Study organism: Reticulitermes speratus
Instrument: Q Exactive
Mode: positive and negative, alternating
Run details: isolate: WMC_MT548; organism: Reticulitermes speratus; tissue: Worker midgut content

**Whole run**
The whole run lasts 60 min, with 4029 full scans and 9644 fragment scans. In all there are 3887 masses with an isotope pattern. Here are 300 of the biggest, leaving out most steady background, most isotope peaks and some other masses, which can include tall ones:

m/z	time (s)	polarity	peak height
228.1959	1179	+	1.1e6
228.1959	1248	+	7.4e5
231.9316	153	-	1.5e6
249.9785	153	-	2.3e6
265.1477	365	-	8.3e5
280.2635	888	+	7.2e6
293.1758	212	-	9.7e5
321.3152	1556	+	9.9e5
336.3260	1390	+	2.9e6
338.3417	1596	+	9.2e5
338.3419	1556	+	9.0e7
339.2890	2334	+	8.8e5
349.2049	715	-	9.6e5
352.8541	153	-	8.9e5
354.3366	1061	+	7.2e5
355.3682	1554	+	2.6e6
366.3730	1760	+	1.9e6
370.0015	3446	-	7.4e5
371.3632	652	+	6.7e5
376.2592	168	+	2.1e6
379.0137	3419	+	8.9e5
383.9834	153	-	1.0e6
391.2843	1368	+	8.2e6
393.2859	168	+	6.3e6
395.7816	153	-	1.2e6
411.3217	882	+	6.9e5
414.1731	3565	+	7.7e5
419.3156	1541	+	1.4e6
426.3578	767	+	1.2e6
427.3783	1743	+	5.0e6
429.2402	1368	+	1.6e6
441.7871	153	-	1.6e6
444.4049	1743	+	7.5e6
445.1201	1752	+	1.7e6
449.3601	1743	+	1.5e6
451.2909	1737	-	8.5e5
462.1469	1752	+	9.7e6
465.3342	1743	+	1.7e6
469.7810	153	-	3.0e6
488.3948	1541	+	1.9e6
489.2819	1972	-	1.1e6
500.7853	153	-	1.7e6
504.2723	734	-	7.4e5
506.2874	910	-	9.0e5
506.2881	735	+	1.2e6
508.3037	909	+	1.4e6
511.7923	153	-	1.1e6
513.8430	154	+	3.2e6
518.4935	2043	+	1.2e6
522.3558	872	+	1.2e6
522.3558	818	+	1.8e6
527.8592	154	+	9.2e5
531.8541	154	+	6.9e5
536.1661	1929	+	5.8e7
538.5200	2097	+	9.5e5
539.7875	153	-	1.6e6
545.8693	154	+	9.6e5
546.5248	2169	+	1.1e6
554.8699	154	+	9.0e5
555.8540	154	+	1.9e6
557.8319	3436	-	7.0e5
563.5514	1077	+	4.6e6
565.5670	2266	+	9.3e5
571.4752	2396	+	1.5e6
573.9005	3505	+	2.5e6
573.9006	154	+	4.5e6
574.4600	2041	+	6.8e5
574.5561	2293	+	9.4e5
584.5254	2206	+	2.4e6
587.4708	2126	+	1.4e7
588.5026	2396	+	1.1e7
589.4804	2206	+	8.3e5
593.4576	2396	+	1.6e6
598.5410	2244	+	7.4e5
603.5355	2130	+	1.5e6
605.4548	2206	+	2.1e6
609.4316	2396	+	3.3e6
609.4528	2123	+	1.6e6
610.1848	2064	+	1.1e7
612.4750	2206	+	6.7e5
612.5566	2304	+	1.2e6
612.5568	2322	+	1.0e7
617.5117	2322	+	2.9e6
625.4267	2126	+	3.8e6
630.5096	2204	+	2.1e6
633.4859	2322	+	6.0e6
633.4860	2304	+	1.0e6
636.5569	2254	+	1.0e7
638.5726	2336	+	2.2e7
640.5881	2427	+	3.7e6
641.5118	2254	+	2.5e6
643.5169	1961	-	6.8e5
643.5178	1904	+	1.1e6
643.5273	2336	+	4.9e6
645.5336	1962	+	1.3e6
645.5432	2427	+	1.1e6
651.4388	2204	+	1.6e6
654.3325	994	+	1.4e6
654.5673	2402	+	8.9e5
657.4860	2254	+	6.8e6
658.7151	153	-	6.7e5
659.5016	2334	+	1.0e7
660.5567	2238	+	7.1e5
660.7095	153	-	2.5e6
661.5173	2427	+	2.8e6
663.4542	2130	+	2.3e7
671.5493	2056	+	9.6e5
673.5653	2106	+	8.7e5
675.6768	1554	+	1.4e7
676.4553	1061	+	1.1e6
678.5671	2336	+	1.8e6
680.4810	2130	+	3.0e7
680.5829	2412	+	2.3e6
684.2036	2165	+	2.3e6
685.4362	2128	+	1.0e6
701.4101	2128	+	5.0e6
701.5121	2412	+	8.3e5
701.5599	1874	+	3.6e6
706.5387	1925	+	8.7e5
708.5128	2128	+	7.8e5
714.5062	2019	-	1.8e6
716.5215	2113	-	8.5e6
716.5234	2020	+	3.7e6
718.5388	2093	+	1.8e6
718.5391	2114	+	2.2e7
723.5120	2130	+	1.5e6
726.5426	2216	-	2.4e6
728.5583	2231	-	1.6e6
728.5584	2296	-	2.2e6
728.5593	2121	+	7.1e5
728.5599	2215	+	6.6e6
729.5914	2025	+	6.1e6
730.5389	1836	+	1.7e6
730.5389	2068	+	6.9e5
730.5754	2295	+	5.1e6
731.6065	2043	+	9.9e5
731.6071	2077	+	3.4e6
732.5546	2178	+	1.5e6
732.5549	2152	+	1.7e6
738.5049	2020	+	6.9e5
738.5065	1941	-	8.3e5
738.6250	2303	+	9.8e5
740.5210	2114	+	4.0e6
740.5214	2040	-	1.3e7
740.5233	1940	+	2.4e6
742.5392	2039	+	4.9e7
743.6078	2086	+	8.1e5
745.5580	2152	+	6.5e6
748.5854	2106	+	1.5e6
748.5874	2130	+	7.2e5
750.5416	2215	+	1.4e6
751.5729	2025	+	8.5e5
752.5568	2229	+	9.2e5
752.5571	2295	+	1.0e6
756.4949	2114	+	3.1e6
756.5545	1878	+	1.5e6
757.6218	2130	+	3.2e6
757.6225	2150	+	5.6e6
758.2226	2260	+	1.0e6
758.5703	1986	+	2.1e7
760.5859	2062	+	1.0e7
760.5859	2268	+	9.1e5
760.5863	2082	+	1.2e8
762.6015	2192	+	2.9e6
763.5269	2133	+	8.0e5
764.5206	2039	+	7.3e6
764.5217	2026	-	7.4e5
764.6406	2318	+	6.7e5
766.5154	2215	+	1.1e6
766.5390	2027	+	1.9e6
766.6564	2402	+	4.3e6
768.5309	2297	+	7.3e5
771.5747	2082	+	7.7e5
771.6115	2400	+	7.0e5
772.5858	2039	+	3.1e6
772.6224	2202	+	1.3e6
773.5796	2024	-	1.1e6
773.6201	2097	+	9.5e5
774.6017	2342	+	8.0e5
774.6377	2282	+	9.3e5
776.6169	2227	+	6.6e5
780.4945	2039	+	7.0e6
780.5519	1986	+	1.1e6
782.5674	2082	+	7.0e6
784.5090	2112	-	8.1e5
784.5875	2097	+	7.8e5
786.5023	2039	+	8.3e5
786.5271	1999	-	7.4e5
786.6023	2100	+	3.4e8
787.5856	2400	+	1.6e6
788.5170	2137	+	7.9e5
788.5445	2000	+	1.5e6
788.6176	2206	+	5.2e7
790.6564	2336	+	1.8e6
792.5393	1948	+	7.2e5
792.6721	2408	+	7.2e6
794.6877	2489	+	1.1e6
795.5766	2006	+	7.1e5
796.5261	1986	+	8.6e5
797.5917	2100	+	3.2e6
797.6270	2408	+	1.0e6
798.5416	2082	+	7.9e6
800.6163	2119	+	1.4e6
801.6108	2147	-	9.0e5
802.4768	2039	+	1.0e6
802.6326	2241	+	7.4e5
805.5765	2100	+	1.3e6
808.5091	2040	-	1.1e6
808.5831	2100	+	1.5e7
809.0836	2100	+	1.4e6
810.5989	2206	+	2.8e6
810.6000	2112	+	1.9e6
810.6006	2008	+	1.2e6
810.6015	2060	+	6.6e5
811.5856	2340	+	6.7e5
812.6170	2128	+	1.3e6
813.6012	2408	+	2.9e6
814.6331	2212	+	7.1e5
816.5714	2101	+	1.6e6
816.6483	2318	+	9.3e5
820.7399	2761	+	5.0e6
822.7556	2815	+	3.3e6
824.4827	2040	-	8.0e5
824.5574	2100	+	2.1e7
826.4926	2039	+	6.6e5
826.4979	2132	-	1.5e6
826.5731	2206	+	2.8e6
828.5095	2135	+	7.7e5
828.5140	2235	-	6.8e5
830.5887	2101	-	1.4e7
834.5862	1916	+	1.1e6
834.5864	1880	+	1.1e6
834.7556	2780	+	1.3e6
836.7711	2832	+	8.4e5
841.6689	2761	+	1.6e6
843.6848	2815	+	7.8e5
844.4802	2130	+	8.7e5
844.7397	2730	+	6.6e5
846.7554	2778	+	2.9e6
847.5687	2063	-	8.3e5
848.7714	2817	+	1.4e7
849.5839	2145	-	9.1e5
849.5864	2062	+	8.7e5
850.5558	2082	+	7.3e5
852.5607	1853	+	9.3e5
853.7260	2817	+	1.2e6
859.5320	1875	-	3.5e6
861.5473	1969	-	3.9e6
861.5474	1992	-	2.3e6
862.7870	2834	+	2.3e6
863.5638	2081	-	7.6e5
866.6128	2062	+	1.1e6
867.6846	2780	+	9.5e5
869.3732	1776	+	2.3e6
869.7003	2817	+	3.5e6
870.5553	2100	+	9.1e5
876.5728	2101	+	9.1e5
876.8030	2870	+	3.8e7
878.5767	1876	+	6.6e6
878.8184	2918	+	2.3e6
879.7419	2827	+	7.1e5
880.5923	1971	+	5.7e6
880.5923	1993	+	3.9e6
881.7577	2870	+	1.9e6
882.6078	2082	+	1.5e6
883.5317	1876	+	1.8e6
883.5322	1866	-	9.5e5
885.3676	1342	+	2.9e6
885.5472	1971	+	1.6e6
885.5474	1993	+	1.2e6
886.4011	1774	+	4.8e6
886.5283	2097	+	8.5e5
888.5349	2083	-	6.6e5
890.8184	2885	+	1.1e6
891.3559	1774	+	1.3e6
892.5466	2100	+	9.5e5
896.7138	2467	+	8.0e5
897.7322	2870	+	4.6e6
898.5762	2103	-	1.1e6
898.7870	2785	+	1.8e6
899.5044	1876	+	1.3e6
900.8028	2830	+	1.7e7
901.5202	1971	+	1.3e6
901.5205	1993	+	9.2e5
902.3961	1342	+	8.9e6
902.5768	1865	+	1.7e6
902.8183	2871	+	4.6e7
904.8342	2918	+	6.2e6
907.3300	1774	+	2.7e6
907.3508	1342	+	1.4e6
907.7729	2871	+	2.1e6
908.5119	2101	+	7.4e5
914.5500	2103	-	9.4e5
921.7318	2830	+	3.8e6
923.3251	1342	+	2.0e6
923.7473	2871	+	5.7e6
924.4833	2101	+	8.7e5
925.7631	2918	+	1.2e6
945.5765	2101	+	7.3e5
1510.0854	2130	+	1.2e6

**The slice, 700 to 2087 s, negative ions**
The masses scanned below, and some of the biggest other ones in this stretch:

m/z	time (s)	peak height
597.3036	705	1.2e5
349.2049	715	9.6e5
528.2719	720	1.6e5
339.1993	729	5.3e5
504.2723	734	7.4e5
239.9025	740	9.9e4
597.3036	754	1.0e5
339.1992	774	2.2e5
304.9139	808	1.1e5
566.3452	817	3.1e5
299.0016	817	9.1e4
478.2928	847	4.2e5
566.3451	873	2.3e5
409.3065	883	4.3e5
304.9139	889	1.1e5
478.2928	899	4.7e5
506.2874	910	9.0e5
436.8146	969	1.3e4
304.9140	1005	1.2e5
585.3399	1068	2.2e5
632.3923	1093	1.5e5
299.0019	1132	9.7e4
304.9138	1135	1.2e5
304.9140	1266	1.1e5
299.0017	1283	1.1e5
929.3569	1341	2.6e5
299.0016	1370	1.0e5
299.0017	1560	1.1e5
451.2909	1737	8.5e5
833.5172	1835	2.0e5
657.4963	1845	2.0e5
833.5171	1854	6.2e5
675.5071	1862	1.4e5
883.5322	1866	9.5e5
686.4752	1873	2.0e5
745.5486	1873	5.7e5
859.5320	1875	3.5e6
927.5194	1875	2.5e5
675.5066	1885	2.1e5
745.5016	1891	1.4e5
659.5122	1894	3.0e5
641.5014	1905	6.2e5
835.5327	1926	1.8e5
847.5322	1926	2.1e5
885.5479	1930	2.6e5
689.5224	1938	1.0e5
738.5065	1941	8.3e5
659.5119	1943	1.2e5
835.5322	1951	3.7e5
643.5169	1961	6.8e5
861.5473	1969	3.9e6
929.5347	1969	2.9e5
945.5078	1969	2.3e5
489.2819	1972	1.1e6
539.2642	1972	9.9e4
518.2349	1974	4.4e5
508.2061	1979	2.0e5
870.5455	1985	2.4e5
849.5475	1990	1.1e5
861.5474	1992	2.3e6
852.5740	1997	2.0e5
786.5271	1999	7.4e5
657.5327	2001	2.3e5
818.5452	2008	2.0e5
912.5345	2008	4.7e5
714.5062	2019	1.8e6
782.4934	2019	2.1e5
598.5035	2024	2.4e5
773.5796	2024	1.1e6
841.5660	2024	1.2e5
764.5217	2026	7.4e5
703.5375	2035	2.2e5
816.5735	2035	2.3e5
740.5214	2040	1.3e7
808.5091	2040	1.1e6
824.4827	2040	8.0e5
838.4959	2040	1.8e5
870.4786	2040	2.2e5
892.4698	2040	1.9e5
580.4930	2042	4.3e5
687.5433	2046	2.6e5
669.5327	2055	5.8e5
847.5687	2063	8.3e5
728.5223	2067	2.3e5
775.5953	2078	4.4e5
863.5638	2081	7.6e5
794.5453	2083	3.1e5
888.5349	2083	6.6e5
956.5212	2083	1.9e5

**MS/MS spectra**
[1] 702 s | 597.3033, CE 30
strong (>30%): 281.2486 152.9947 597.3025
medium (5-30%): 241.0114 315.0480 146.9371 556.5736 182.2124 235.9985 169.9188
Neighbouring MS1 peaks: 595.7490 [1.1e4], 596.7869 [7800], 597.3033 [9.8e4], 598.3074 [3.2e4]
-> Level 3: LPI 18:1 | C27H51O12P | [M-H]-.
Annotated peaks: m/z 281.2486 C18H33O2-; m/z 597.3025 C27H50O12P- (precursor)

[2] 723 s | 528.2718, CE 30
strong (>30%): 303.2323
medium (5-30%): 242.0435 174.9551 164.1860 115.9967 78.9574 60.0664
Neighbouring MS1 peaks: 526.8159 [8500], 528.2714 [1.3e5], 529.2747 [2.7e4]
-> Ion formula probably C26H43NO8P-. A better scan would help confirm this.

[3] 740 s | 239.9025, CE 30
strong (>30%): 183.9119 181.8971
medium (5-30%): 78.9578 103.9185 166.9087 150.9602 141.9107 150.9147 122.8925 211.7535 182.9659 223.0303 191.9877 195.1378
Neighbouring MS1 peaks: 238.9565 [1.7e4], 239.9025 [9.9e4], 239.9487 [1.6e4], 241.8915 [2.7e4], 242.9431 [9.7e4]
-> Reads as inorganic or metal-containing ion.

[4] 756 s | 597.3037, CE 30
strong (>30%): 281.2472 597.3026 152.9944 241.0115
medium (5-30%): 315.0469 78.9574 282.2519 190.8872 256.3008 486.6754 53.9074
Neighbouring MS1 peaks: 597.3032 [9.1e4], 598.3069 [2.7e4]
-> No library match. No formula scored well.

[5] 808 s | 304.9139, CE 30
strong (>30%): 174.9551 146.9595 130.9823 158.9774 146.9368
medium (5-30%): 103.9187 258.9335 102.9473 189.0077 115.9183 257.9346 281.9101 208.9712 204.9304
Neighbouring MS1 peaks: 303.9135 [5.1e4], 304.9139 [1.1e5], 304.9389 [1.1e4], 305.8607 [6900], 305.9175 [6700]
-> Reads as inorganic or metal-containing ion.

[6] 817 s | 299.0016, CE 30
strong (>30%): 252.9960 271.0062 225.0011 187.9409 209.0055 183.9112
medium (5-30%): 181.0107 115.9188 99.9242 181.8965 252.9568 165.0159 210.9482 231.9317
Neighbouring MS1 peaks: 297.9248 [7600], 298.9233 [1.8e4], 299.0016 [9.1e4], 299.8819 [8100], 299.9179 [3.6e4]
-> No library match. No formula scored well. Neutral losses: CH2O2 to 252.9960, C2H2O3 to 225.0011.

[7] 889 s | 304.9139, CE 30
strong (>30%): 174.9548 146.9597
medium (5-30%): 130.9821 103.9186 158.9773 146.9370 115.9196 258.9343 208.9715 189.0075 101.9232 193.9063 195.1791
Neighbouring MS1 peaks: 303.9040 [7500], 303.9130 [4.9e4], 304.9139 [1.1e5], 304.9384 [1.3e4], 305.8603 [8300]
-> Reads as inorganic or metal-containing ion.

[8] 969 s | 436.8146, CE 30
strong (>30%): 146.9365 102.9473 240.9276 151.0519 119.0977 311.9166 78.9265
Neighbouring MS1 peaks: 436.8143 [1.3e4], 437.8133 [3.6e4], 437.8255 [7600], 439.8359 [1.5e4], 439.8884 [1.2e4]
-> Reads as inorganic or metal-containing ion.

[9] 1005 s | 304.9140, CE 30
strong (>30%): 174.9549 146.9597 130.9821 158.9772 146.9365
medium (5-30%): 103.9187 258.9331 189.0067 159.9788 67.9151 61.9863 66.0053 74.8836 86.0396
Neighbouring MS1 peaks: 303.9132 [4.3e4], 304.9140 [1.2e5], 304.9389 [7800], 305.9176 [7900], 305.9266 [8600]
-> Reads as inorganic or metal-containing ion.

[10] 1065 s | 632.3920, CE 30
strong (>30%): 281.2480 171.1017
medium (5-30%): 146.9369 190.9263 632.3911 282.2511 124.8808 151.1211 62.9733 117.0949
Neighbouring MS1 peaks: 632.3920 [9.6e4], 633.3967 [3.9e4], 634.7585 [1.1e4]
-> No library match. Tentative formulas, best first: C34H54N3O8-, score 0.09.

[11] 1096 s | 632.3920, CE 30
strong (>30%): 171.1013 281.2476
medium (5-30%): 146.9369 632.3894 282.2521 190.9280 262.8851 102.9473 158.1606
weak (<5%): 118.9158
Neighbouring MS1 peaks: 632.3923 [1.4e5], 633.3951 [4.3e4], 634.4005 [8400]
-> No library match. Tentative formulas, best first: C34H54N3O8-, score 0.11.

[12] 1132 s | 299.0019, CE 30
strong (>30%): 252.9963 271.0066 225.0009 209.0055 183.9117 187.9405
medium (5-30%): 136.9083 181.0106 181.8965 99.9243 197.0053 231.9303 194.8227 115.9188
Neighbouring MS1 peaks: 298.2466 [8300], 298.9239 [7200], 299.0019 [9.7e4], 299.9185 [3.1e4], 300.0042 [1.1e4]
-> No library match. No formula scored well. Neutral losses: CO to 271.0066, CH2O2 to 252.9963.

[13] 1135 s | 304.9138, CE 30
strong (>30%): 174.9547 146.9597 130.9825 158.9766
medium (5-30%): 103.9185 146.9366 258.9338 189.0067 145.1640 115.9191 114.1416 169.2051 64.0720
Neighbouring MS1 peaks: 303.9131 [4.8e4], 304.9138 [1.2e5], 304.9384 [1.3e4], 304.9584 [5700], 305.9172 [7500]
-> Reads as inorganic or metal-containing ion.

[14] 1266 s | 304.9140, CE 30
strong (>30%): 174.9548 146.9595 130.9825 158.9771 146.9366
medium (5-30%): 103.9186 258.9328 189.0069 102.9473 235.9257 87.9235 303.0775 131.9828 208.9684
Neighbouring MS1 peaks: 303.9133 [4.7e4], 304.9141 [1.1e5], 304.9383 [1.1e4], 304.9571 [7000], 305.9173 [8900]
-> Reads as inorganic or metal-containing ion.

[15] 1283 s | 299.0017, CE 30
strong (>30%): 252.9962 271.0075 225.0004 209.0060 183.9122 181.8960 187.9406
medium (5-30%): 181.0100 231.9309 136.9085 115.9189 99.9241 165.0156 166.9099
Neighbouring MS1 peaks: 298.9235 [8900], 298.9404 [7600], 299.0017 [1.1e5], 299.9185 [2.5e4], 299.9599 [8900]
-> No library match. No formula scored well. Neutral losses: CO to 271.0075, CH2O2 to 252.9962.

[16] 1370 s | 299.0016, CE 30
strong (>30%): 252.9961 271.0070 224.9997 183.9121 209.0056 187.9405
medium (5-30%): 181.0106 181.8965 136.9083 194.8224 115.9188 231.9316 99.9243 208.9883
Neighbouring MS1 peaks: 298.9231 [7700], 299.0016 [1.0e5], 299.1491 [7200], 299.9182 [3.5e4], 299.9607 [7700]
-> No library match. No formula scored well. Neutral losses: CO to 271.0070, CH2O2 to 252.9961.

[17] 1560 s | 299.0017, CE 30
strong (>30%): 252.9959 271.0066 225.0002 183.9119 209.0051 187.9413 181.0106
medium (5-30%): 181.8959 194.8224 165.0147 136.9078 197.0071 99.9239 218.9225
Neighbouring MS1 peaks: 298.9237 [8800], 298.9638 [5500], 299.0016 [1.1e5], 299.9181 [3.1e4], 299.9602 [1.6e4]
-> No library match. No formula scored well. Neutral losses: CO to 271.0066, CH2O2 to 252.9959.

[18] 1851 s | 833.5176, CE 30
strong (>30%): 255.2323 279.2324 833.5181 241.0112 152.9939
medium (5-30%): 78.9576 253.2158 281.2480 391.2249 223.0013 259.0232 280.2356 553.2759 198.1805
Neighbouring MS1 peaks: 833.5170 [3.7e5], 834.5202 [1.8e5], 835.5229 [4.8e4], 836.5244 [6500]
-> The fragments point to phosphatidylinositol: PI 16:0_18:2, C43H79O13P, [M-H]-.
Annotated peaks: m/z 223.0013 C6H8O7P-; m/z 259.0232 C6H12O9P-; m/z 833.5181 C43H78O13P- (precursor)

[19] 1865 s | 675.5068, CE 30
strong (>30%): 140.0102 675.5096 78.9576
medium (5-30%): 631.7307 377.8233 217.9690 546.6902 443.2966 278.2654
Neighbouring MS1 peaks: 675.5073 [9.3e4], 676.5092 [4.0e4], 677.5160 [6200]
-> Ion formula probably C36H72N2O7P-. A better scan would help confirm this.

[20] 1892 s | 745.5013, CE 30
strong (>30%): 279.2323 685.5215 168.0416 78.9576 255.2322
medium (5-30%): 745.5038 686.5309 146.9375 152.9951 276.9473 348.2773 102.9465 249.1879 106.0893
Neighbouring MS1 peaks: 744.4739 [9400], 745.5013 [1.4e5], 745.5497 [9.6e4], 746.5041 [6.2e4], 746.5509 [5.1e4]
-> PG 16:0_18:2, C40H75O10P, [M-H]-; phosphatidylglycerol (or its isomer BMP) by its class-specific fragments.

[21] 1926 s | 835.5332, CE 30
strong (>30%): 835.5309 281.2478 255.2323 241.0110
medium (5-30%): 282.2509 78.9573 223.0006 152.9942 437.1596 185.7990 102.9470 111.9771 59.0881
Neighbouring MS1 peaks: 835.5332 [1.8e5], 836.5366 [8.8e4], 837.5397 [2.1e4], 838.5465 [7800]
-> PI 16:0_18:1, C43H81O13P, [M-H]-; phosphatidylinositol by its class-specific fragments.
Annotated peaks: m/z 437.1596 C18H30O10P-; m/z 835.5309 C43H80O13P- (precursor)

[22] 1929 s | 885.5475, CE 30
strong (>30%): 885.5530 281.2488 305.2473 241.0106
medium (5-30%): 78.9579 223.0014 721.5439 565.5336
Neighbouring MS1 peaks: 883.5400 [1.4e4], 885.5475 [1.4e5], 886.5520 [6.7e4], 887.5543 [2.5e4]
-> Ion formula probably C47H82O13P-. A better scan would help confirm this.

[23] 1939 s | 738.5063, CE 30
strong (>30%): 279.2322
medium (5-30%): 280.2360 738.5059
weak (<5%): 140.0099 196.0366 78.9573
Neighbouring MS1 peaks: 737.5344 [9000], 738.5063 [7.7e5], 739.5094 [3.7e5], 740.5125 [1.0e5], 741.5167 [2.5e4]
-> Ion formula probably C41H73NO8P-. A better scan would help confirm this.

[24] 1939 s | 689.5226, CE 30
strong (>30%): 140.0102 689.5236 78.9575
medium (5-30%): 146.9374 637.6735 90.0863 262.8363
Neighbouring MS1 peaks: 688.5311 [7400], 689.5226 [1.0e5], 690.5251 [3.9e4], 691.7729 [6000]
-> Ion formula probably C37H74N2O7P-. A better scan would help confirm this.

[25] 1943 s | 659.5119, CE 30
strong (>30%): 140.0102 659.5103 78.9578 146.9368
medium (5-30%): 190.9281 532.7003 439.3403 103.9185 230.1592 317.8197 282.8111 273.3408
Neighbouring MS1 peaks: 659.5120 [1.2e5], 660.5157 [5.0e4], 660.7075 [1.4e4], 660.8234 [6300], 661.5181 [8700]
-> Reads as inorganic or metal-containing ion.

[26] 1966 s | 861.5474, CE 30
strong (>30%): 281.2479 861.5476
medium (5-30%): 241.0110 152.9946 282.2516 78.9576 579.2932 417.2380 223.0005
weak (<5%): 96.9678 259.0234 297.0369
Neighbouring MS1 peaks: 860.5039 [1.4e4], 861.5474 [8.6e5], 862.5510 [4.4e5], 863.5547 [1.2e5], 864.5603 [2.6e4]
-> [M-H]- of PI 18:1_18:1, C45H83O13P (rule-based lipid annotation).

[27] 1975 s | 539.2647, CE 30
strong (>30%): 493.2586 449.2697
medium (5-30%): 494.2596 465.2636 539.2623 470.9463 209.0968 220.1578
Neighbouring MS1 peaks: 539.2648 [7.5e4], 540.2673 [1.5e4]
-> Composition C31H39O8-; not identified further.

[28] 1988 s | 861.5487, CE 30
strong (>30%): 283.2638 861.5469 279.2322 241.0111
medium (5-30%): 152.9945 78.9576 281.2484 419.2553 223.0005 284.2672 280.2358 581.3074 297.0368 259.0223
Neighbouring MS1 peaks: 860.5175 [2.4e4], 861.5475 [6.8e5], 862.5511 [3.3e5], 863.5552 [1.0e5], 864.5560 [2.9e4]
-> The fragments point to phosphatidylinositol: PI 18:0_18:2, C45H83O13P, [M-H]-.
Annotated peaks: m/z 259.0223 C6H12O9P-; m/z 281.2484 C18H33O2-; m/z 861.5469 C45H82O13P- (precursor)

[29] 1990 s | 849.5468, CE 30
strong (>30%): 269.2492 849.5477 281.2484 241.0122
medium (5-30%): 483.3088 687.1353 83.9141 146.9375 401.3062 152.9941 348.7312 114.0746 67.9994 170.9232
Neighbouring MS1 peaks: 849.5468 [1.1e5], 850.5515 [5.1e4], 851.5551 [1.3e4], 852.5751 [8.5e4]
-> Level 3: PI 17:0_18:1 | C44H83O13P | [M-H]-. Chain lengths come from the fragments; sn-positions and double-bond positions are open.
Annotated peaks: m/z 241.0122 C6H10O8P-; m/z 269.2492 C17H33O2-; m/z 281.2484 C18H33O2-; m/z 401.3062 C26H41O3-; m/z 849.5477 C44H82O13P- (precursor)

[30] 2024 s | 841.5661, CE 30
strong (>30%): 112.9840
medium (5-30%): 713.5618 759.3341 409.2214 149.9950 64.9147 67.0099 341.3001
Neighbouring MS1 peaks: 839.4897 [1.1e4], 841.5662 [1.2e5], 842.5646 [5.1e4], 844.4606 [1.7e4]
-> Ion formula probably C43H83N2NaO10P-. This ion alone may not settle the call. Some main peaks are unassigned, so the spectrum may be mixed.

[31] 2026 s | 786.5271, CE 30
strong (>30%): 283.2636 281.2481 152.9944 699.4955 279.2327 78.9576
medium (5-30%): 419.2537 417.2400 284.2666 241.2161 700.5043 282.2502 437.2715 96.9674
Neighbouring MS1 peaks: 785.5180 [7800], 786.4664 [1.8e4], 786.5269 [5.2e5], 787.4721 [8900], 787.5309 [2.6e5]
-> PS 36:2, C42H78NO10P, [M-H]-; phosphatidylserine by its class-specific fragments.
Annotated peaks: m/z 279.2327 C18H31O2-

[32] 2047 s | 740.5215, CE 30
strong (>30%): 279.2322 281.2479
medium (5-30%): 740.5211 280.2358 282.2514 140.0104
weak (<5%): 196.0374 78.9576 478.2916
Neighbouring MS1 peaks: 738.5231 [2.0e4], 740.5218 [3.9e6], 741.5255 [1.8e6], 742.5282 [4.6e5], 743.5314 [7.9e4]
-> PE 18:1_18:2, C41H76NO8P, [M-H]-; phosphatidylethanolamine by its class-specific fragments.

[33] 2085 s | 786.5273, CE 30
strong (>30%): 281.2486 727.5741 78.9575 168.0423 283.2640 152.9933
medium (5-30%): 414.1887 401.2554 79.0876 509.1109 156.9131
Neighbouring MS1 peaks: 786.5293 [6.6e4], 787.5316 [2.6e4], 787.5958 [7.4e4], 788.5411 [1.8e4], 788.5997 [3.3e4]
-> Ion formula probably C42H77NO10P-. Some main peaks are unassigned, so the spectrum may be mixed.

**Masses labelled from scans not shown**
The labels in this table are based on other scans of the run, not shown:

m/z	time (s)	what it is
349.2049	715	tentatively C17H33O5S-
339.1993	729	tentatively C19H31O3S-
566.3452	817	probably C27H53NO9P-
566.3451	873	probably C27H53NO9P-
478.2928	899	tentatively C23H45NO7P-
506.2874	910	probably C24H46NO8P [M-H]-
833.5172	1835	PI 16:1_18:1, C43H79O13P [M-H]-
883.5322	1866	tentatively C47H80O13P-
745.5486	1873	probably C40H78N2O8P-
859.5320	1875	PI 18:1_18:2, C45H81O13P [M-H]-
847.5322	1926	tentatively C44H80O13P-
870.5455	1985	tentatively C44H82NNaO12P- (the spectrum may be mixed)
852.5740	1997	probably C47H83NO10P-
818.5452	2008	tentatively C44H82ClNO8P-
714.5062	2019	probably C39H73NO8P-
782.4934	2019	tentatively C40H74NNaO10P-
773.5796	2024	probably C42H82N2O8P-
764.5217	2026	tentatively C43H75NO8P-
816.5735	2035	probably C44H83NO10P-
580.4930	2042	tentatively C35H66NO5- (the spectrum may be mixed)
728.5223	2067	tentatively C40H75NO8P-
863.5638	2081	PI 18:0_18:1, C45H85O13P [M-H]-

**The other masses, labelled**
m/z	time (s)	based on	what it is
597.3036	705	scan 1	LPI 18:1, C27H51O12P [M-H]-
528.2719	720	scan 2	tentatively C26H43NO8P-
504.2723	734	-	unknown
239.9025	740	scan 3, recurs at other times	probably an inorganic or metal-containing ion (perhaps background, or a peak's tail)
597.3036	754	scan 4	unknown
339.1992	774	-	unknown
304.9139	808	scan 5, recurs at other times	probably an inorganic or metal-containing ion (perhaps background, or a peak's tail)
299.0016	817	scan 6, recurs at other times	unknown (perhaps background, or a peak's tail)
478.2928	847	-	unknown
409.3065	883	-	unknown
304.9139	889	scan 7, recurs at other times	probably an inorganic or metal-containing ion (perhaps background, or a peak's tail)
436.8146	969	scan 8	probably an inorganic or metal-containing ion
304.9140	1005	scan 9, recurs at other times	probably an inorganic or metal-containing ion (perhaps background, or a peak's tail)
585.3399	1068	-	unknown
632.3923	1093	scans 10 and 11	unknown
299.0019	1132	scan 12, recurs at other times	unknown (perhaps background, or a peak's tail)
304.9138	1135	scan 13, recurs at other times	probably an inorganic or metal-containing ion (perhaps background, or a peak's tail)
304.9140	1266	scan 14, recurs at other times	probably an inorganic or metal-containing ion (perhaps background, or a peak's tail)
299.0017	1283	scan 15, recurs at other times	unknown (perhaps background, or a peak's tail)
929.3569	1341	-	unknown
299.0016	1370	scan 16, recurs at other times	unknown (perhaps background, or a peak's tail)
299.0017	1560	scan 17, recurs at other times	unknown (perhaps background, or a peak's tail)
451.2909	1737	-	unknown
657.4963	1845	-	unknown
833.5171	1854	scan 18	PI 16:0_18:2, C43H79O13P [M-H]-
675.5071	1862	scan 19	tentatively C36H72N2O7P-
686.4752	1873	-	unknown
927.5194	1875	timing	probably [M-H+HCOONa]- of the molecule that gives 859.5320 (PI 18:1_18:2)
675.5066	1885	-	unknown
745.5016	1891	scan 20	PG 16:0_18:2 or its isomer BMP, C40H75O10P [M-H]-
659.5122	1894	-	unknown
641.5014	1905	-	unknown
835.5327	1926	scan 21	PI 16:0_18:1, C43H81O13P [M-H]-
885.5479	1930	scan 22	tentatively C47H82O13P-
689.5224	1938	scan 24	tentatively C37H74N2O7P-
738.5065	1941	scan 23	tentatively C41H73NO8P-
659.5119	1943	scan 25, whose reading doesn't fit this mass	unknown
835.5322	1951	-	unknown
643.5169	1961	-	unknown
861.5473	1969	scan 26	PI 18:1_18:1, C45H83O13P [M-H]-
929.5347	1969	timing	probably [M-H+HCOONa]- of the molecule that gives 861.5473 (PI 18:1_18:1)
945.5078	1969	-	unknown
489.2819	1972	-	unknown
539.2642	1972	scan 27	probably C31H39O8-
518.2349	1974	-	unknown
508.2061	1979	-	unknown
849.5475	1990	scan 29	PI 17:0_18:1, C44H83O13P [M-H]-
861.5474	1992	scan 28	PI 18:0_18:2, C45H83O13P [M-H]-
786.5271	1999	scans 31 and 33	PS 36:2, C42H78NO10P [M-H]-
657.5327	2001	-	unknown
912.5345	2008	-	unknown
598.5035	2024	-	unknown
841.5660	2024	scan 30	tentatively C43H83N2NaO10P- (the spectrum may be mixed)
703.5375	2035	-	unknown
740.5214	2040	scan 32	PE 18:1_18:2, C41H76NO8P [M-H]-
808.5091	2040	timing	probably [M-H+HCOONa]- of the molecule that gives 740.5214 (PE 18:1_18:2)
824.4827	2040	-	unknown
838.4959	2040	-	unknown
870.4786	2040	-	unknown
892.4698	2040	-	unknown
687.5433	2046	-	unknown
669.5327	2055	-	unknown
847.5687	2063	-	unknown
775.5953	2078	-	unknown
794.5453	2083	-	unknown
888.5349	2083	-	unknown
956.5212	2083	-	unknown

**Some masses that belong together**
- At 1875 s, 2 masses probably come from one molecule, PI 18:1_18:2 (C45H81O13P): 859.5320 [M-H]- and 927.5194 [M-H+HCOONa]-.
- At 1969 s, 2 masses probably come from one molecule, PI 18:1_18:1 (C45H83O13P): 861.5473 [M-H]- and 929.5347 [M-H+HCOONa]-.
- At 2040 s, 2 masses probably come from one molecule, PE 18:1_18:2 (C41H76NO8P): 740.5214 [M-H]- and 808.5091 [M-H+HCOONa]-.